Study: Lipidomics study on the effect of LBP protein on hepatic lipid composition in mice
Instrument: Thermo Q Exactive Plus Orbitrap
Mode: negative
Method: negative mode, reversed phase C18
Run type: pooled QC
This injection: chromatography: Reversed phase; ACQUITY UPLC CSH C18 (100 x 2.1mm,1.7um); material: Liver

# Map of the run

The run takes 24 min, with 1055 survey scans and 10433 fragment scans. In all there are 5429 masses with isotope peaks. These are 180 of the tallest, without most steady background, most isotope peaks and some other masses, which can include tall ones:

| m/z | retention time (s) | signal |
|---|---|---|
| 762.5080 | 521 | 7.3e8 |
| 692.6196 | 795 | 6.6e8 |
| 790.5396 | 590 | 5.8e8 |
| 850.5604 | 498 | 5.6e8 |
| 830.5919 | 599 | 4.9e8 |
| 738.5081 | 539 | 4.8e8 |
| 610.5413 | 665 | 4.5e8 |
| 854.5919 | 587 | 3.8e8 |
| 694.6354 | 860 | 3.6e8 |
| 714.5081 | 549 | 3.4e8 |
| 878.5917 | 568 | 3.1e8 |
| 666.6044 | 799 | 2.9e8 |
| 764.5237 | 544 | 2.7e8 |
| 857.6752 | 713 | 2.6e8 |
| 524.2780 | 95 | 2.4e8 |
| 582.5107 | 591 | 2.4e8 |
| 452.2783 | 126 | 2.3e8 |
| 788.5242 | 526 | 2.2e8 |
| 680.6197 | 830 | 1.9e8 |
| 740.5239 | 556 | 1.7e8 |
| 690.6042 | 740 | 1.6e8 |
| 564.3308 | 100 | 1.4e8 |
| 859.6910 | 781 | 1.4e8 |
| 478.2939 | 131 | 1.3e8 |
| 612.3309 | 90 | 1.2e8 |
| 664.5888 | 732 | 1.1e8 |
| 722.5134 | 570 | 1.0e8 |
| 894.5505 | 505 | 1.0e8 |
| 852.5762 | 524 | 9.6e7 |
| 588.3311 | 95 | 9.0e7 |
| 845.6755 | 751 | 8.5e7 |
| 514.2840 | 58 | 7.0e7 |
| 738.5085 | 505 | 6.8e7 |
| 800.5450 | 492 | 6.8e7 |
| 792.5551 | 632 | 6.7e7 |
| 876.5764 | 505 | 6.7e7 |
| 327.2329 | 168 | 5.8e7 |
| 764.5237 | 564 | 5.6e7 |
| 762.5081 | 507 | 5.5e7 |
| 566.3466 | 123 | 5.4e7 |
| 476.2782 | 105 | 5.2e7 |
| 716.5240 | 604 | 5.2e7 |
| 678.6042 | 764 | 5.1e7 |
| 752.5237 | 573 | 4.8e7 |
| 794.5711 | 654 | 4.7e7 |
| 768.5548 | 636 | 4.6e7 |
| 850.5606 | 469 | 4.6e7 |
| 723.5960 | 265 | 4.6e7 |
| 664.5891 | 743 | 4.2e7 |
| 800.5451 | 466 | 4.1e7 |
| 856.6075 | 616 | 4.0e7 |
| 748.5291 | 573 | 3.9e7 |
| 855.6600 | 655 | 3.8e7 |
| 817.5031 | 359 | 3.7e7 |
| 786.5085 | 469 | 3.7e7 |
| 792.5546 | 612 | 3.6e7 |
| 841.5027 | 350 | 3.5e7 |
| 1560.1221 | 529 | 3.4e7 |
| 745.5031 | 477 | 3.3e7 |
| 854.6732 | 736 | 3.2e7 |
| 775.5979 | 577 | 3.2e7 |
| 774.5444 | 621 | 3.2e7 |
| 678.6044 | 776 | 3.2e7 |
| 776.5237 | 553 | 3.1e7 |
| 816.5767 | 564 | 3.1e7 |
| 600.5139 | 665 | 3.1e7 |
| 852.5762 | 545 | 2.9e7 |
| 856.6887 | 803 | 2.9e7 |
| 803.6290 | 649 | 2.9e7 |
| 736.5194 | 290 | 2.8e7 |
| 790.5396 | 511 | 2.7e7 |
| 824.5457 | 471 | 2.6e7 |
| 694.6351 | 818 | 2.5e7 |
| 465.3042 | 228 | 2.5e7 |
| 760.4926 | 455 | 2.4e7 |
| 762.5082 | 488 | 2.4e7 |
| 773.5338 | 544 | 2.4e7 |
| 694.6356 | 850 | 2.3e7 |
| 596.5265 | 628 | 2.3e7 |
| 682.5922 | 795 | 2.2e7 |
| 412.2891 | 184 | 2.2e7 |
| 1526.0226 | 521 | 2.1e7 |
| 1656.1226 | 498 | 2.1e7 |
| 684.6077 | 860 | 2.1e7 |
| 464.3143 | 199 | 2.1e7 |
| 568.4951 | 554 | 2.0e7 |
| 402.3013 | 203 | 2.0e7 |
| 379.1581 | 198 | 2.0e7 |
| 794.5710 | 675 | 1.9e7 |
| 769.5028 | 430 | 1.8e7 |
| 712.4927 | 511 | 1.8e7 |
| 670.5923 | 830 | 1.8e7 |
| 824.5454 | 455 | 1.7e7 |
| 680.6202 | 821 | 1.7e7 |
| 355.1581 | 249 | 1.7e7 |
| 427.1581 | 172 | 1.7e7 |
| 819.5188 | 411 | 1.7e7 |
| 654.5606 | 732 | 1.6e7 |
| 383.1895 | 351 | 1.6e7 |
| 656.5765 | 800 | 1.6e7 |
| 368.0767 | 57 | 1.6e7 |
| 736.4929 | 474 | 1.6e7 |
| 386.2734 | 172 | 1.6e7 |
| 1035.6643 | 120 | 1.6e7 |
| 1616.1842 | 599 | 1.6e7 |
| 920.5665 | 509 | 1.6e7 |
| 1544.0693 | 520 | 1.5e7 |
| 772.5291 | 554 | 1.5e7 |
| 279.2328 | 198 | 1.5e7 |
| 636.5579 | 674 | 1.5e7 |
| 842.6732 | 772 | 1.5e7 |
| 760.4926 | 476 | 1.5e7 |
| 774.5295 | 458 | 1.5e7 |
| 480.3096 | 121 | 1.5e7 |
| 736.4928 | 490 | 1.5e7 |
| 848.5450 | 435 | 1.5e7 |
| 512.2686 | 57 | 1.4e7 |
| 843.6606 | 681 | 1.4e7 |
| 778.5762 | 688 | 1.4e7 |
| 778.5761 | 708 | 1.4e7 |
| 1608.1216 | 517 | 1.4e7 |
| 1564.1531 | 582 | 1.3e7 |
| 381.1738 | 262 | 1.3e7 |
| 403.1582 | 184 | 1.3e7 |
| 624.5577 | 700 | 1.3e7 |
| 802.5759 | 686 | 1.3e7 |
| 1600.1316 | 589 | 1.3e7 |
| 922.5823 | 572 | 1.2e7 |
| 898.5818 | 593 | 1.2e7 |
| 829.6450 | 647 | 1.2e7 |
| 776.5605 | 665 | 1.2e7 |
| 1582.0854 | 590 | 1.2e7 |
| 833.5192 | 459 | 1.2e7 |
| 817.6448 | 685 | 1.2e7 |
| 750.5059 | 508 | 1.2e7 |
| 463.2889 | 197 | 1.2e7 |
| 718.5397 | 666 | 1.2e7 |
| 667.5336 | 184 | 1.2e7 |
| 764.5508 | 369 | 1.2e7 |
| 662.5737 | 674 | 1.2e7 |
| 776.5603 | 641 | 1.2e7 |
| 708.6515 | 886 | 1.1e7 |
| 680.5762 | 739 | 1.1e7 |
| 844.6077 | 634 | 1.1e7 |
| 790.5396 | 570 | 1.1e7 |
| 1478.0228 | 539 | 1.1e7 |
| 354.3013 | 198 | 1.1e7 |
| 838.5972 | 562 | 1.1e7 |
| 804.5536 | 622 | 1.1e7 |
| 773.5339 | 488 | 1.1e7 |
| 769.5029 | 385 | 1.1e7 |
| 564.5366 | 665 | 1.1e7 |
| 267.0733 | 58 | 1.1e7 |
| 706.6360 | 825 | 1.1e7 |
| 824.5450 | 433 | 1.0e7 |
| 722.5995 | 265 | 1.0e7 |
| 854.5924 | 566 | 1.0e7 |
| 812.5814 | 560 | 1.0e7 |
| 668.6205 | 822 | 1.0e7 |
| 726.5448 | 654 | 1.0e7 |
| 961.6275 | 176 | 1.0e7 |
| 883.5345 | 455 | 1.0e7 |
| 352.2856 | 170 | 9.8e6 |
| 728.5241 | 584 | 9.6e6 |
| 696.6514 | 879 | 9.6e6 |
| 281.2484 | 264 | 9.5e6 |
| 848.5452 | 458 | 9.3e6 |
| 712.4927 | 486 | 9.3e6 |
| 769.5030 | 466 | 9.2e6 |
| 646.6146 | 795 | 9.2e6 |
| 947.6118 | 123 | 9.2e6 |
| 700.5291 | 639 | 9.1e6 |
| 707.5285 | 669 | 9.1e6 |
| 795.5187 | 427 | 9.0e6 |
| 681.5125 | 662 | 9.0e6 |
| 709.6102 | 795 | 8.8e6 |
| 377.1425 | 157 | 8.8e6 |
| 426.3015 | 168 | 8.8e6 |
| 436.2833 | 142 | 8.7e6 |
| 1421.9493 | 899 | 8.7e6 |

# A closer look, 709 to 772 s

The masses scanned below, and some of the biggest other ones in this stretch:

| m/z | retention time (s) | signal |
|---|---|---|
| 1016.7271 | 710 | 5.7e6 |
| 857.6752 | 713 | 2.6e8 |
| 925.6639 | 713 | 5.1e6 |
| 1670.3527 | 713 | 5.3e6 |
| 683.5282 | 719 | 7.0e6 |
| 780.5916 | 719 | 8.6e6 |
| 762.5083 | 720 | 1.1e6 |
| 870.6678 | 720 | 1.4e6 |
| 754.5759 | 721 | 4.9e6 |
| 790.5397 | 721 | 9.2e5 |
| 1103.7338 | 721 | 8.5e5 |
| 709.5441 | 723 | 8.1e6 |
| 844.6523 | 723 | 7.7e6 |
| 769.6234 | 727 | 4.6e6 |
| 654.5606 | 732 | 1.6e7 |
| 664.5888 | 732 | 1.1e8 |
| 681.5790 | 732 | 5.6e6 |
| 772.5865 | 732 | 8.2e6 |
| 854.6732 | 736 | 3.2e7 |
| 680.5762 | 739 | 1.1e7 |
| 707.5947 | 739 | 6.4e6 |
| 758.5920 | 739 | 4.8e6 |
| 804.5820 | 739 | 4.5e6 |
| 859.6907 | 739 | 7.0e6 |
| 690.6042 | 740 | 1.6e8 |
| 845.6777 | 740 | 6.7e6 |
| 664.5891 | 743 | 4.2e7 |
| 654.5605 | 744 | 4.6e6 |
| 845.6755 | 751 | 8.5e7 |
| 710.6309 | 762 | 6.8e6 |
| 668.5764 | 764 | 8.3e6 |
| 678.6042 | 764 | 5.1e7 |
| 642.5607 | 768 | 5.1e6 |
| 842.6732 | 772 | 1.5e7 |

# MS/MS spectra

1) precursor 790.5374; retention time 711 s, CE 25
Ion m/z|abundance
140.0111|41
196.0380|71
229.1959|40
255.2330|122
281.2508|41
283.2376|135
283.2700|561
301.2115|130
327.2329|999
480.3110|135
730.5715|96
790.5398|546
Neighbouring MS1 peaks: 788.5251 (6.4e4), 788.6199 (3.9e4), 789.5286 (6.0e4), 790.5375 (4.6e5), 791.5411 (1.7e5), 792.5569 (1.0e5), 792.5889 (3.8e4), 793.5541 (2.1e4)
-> C45H77NO8P-; most likely C45H78NO8P as [M-H]-. No structure assigned. Estimated probability 0.98.
Assigned peaks: m/z 140.0111 C2H7NO4P-; m/z 196.0380 C5H11NO5P-; m/z 229.1959 C17H25-; m/z 255.2330 C16H31O2-; m/z 327.2329 C22H31O2-; m/z 480.3110 C30H42NO4-; m/z 790.5398 precursor

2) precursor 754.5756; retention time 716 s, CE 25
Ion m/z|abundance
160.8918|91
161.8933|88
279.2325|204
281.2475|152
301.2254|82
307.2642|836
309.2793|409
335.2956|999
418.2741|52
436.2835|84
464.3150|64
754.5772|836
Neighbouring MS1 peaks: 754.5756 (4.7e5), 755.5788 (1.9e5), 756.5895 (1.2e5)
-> C43H81NO7P-; most likely C43H82NO7P as [M-H]-. No structure assigned. Estimated probability 0.96. Likely class: Glycerophospholipids.
Assigned peaks: m/z 279.2325 C18H31O2-; m/z 281.2475 C18H33O2-; m/z 307.2642 C20H35O2-; m/z 309.2793 C20H37O2-; m/z 335.2956 C22H39O2-; m/z 436.2835 C21H43NO6P-; m/z 464.3150 C23H47NO6P-; m/z 754.5772 precursor

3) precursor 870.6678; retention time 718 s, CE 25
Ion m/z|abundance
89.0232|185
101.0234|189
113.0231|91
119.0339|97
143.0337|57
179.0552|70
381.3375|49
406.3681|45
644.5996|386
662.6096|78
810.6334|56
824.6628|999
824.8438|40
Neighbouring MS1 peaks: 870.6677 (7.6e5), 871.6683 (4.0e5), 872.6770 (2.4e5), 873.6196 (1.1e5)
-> Ion formula C49H92NO11-; adduct and structure open. Estimated probability 1.00. Likely class: Sphingolipids.
Assigned peaks: m/z 101.0234 C4H5O3-; m/z 119.0339 C4H7O4-; m/z 179.0552 C6H11O6-; m/z 381.3375 C24H45O3-; m/z 406.3681 C26H48NO2-; m/z 644.5996 C42H78NO3-; m/z 662.6096 C42H80NO4-; m/z 824.6628 C48H90NO9-

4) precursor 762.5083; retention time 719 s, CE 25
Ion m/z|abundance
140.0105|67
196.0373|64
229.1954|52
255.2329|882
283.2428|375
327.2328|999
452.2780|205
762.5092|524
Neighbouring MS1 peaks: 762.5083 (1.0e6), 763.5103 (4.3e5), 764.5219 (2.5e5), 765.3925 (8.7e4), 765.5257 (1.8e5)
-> phosphatidylethanolamine; PE 16:0_22:6; C43H74NO8P; [M-H]-.
Assigned peaks: m/z 196.0373 C5H11NO5P-; m/z 229.1954 C17H25-; m/z 255.2329 C16H31O2-; m/z 283.2428 C21H31-; m/z 327.2328 C22H31O2-; m/z 452.2780 C21H43NO7P-; m/z 762.5092 precursor

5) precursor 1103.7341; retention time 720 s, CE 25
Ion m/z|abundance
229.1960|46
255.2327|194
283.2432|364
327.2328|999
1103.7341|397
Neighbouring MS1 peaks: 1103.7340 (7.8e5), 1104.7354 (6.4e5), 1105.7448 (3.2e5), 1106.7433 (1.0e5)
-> C66H104O11P-; most likely C66H105O11P as [M-H]-. No structure assigned. Estimated probability 0.96. Likely class: Glycerophospholipids.
Chance of each structure for C66H105O11P [M-H]-: CCC=CCC=CCC=CCC=CCC=CCC=CCCC(=O)OCC(COP(=O)(O)OCC(CO)OC(=O)CCCCCCCCCCCCCCC)OC(=O)CCC=CCC=CCC=CCC=CCC=CCC=CCC (0.42); CCC=CCC=CCC=CCC=CCC=CCC=CCCC(=O)OC(CO)COP(=O)(O)OCC(COC(=O)CCCCCCCCCCCCCCC)OC(=O)CCC=CCC=CCC=CCC=CCC=CCC=CCC (0.19); CCC=CCC=CCC=CCC=CCC=CCC=CCCC(=O)OCC(COP(=O)(O)OCC(CO)OC(=O)CCCCCCCC=CCC=CCC=CCC)OC(=O)CCCCCCCCCC=CCC=CCC=CCC (0.10); CCC=CCC=CCC=CCC=CCC=CCC=CCCC(=O)OC(COC(=O)CCCC=CCC=CCC=CCC=CCC=CCC)COP(=O)(O)OCC(CO)OC(=O)CCCCCCCC=CCCCCCCCC (0.04); CCC=CCC=CCC=CCC=CCC=CCC=CCCC(=O)OC(COC(=O)CCCCCCCC=CCCCCCCCC)COP(=O)(O)OCC(CO)OC(=O)CCCC=CCC=CCC=CCC=CCC=CCC (0.03); none of these (0.22)
Assigned peaks: m/z 229.1960 C17H25-; m/z 255.2327 C16H31O2-; m/z 283.2432 C21H31-; m/z 327.2328 C22H31O2-; m/z 1103.7341 precursor

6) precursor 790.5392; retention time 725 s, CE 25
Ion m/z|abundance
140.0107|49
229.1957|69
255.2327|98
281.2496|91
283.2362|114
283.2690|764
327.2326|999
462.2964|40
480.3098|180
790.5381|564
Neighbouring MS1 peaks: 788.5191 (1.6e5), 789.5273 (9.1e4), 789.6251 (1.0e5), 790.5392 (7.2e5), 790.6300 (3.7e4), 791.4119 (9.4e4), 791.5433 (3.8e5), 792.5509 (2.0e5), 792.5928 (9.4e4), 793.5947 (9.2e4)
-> C45H77NO8P-; most likely C45H78NO8P as [M-H]-. No structure assigned. Estimated probability 0.99. Likely class: Glycerophospholipids.
Assigned peaks: m/z 140.0107 C2H7NO4P-; m/z 229.1957 C17H25-; m/z 255.2327 C16H31O2-; m/z 327.2326 C22H31O2-; m/z 480.3098 C23H47NO7P-; m/z 790.5381 precursor

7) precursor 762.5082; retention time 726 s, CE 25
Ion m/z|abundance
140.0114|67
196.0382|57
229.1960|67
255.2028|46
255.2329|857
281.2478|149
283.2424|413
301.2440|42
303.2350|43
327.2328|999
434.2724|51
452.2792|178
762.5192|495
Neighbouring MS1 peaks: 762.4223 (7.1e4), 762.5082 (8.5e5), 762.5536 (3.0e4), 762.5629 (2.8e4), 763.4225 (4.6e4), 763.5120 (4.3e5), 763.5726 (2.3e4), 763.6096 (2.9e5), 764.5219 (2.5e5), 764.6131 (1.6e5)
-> Level 3: PE 16:0_22:6 | C43H74NO8P | [M-H]-.
Assigned peaks: m/z 140.0114 C2H7NO4P-; m/z 196.0382 C5H11NO5P-; m/z 229.1960 C17H25-; m/z 255.2329 C16H31O2-; m/z 281.2478 C18H33O2-; m/z 283.2424 C21H31-; m/z 327.2328 C22H31O2-

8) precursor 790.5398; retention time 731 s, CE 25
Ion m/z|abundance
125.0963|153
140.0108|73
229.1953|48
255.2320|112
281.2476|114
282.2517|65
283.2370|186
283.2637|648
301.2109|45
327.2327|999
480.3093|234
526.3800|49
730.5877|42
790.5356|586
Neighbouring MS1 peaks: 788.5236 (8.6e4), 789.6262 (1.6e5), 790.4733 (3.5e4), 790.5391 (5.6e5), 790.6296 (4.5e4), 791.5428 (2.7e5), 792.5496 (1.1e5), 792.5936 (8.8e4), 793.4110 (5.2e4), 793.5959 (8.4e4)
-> phosphatidylethanolamine; PE 18:0_22:6; C45H78NO8P; [M-H]-.
Assigned peaks: m/z 125.0963 C8H13O-; m/z 140.0108 C2H7NO4P-; m/z 229.1953 C17H25-; m/z 255.2320 C16H31O2-; m/z 281.2476 C18H33O2-; m/z 283.2637 C18H35O2-; m/z 327.2327 C22H31O2-; m/z 480.3093 C23H47NO7P-; m/z 790.5356 precursor

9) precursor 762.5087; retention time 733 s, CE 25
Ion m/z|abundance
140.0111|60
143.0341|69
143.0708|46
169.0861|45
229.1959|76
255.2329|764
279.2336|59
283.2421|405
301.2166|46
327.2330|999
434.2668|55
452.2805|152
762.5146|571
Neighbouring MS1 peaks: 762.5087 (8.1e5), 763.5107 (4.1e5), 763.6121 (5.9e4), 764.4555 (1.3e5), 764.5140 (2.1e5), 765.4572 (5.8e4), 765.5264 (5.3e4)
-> Lipid: PE 16:0_22:6 (C43H74NO8P, [M-H]-).
Assigned peaks: m/z 140.0111 C2H7NO4P-; m/z 143.0341 C6H7O4-; m/z 143.0708 C7H11O3-; m/z 169.0861 C9H13O3-; m/z 229.1959 C17H25-; m/z 255.2329 C16H31O2-; m/z 279.2336 C18H31O2-; m/z 283.2421 C21H31-; m/z 301.2166 C20H29O2-; m/z 327.2330 C22H31O2-; m/z 434.2668 C21H41NO6P-; m/z 452.2805 C28H38NO4-; m/z 762.5146 precursor

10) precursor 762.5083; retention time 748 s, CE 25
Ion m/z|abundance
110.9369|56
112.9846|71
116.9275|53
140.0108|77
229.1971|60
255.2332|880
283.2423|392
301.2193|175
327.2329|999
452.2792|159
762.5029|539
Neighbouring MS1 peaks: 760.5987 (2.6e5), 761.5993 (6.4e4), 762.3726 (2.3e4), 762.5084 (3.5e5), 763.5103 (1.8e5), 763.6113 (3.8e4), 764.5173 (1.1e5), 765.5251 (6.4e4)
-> [M-H]- of PE 16:0_22:6, C43H74NO8P (rule-based lipid annotation).
Assigned peaks: m/z 140.0108 C2H7NO4P-; m/z 255.2332 C16H31O2-; m/z 283.2423 C21H31-; m/z 327.2329 C22H31O2-; m/z 452.2792 C28H38NO4-; m/z 762.5029 precursor

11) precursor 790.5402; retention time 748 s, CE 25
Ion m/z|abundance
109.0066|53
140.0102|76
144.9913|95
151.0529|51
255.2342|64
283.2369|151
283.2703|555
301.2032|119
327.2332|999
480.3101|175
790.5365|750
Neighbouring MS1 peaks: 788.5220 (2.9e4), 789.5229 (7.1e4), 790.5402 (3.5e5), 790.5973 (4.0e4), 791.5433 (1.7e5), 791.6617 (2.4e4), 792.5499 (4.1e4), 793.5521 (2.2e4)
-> C45H77NO8P-; most likely C45H78NO8P as [M-H]-. No structure assigned. Estimated probability 0.97. Likely class: Glycerophospholipids.
Assigned peaks: m/z 109.0066 C2H6O3P-; m/z 144.9913 CH6O6P-; m/z 151.0529 C5H12O3P-; m/z 327.2332 C22H31O2-; m/z 790.5365 precursor

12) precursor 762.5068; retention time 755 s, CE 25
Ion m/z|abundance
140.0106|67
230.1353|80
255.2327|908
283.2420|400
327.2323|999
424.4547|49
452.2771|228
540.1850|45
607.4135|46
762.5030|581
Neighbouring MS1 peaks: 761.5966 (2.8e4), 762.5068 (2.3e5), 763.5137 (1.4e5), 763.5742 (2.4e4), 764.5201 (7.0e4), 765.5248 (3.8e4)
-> The fragments point to phosphatidylethanolamine: PE 16:0_22:6, C43H74NO8P, [M-H]-.
Assigned peaks: m/z 255.2327 C16H31O2-; m/z 283.2420 C21H31-; m/z 327.2323 C22H31O2-; m/z 452.2771 C21H43NO7P-; m/z 607.4135 C35H60O6P-; m/z 762.5030 precursor

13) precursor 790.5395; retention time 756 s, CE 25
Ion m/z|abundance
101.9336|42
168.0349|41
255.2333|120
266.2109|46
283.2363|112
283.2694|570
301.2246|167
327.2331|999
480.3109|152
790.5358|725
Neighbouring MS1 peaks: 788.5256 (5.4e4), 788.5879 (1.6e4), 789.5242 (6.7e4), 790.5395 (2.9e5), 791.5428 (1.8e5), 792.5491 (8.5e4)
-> C45H77NO8P-; most likely C45H78NO8P as [M-H]-. No structure assigned. Estimated probability 0.97. Likely class: Glycerophospholipids.
Assigned peaks: m/z 255.2333 C16H31O2-; m/z 327.2331 C22H31O2-; m/z 480.3109 C30H42NO4-; m/z 790.5358 precursor

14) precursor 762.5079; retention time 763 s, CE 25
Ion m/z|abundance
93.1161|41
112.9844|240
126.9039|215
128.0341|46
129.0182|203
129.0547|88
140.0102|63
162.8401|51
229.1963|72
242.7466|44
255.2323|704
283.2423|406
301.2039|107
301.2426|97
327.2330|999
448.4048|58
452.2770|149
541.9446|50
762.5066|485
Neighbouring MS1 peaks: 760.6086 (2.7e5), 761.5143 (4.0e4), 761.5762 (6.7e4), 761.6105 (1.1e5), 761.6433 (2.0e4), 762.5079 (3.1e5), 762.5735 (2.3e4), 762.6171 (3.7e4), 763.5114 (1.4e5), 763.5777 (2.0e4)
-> PE 16:0_22:6, C43H74NO8P, [M-H]-; phosphatidylethanolamine by its class-specific fragments.
Assigned peaks: m/z 129.0182 C5H5O4-; m/z 129.0547 C6H9O3-; m/z 229.1963 C17H25-; m/z 255.2323 C16H31O2-; m/z 283.2423 C21H31-; m/z 301.2039 C19H27NO2-•; m/z 327.2330 C22H31O2-; m/z 452.2770 C21H43NO7P-; m/z 762.5066 precursor

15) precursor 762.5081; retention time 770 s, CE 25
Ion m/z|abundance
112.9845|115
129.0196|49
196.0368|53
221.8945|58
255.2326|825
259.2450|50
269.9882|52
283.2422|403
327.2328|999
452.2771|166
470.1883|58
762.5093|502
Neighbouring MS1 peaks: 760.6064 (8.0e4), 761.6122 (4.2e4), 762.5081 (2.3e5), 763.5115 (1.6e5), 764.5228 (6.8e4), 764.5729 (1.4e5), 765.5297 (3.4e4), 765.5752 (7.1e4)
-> Level 3: PE 16:0_22:6 | C43H74NO8P | [M-H]-.
Assigned peaks: m/z 129.0196 C5H5O4-; m/z 255.2326 C16H31O2-; m/z 283.2422 C21H31-; m/z 327.2328 C22H31O2-; m/z 452.2771 C21H43NO7P-; m/z 762.5093 precursor

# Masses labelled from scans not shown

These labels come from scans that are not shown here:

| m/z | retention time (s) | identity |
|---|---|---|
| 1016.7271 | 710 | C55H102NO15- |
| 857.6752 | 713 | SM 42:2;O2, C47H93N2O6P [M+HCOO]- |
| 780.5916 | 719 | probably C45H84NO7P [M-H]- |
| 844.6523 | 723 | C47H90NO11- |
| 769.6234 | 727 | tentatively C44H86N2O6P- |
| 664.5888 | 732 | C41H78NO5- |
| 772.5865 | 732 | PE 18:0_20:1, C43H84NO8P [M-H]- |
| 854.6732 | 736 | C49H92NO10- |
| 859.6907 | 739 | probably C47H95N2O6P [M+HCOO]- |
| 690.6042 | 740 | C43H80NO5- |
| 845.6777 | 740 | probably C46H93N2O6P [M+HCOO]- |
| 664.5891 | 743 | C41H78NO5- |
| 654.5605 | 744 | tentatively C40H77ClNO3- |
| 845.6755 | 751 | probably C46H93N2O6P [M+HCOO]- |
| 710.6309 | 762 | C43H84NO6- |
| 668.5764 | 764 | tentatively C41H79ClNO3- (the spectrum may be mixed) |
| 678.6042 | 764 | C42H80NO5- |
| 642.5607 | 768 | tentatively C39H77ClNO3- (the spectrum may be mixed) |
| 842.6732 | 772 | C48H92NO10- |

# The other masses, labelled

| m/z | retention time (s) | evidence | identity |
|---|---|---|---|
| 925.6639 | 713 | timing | probably [M+HCOO+HCOONa]- of the molecule that gives 857.6752 (SM 42:2;O2) |
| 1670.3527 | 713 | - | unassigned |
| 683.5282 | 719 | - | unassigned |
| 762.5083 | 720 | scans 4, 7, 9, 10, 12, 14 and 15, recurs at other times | PE 16:0_22:6, C43H74NO8P [M-H]- (perhaps background, or a peak's tail) |
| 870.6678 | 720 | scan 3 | C49H92NO11- |
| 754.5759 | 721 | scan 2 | probably C43H82NO7P [M-H]- |
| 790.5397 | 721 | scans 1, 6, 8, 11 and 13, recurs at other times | PE 18:0_22:6, C45H78NO8P [M-H]- (perhaps background, or a peak's tail) |
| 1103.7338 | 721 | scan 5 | probably C66H105O11P [M-H]- |
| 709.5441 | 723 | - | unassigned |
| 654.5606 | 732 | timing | probably [M+Cl]- of the molecule that gives 664.5888 (C40H77NO3) |
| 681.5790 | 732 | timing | probably [M+NO3]- of the molecule that gives 664.5888 (C40H77NO3) |
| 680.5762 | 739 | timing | probably [M+Cl]- of the molecule that gives 690.6042 (C42H79NO3) |
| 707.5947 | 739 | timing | probably [M+NO3]- of the molecule that gives 690.6042 (C42H79NO3) |
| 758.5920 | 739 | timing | probably [M+HCOO+HCOONa]- of the molecule that gives 690.6042 (C42H79NO3) |
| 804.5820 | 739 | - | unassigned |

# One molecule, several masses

- At 713 s, 2 masses probably come from one molecule, SM 42:2;O2 (C47H93N2O6P): 857.6752 [M+HCOO]- and 925.6639 [M+HCOO+HCOONa]-.
- At 732 s, 3 masses probably come from one molecule, C40H77NO3: 664.5888 [M+HCOO]-, 654.5606 [M+Cl]- and 681.5790 [M+NO3]-.
- At 740 s, 4 masses probably come from one molecule, C42H79NO3: 690.6042 [M+HCOO]-, 680.5762 [M+Cl]-, 707.5947 [M+NO3]- and 758.5920 [M+HCOO+HCOONa]-.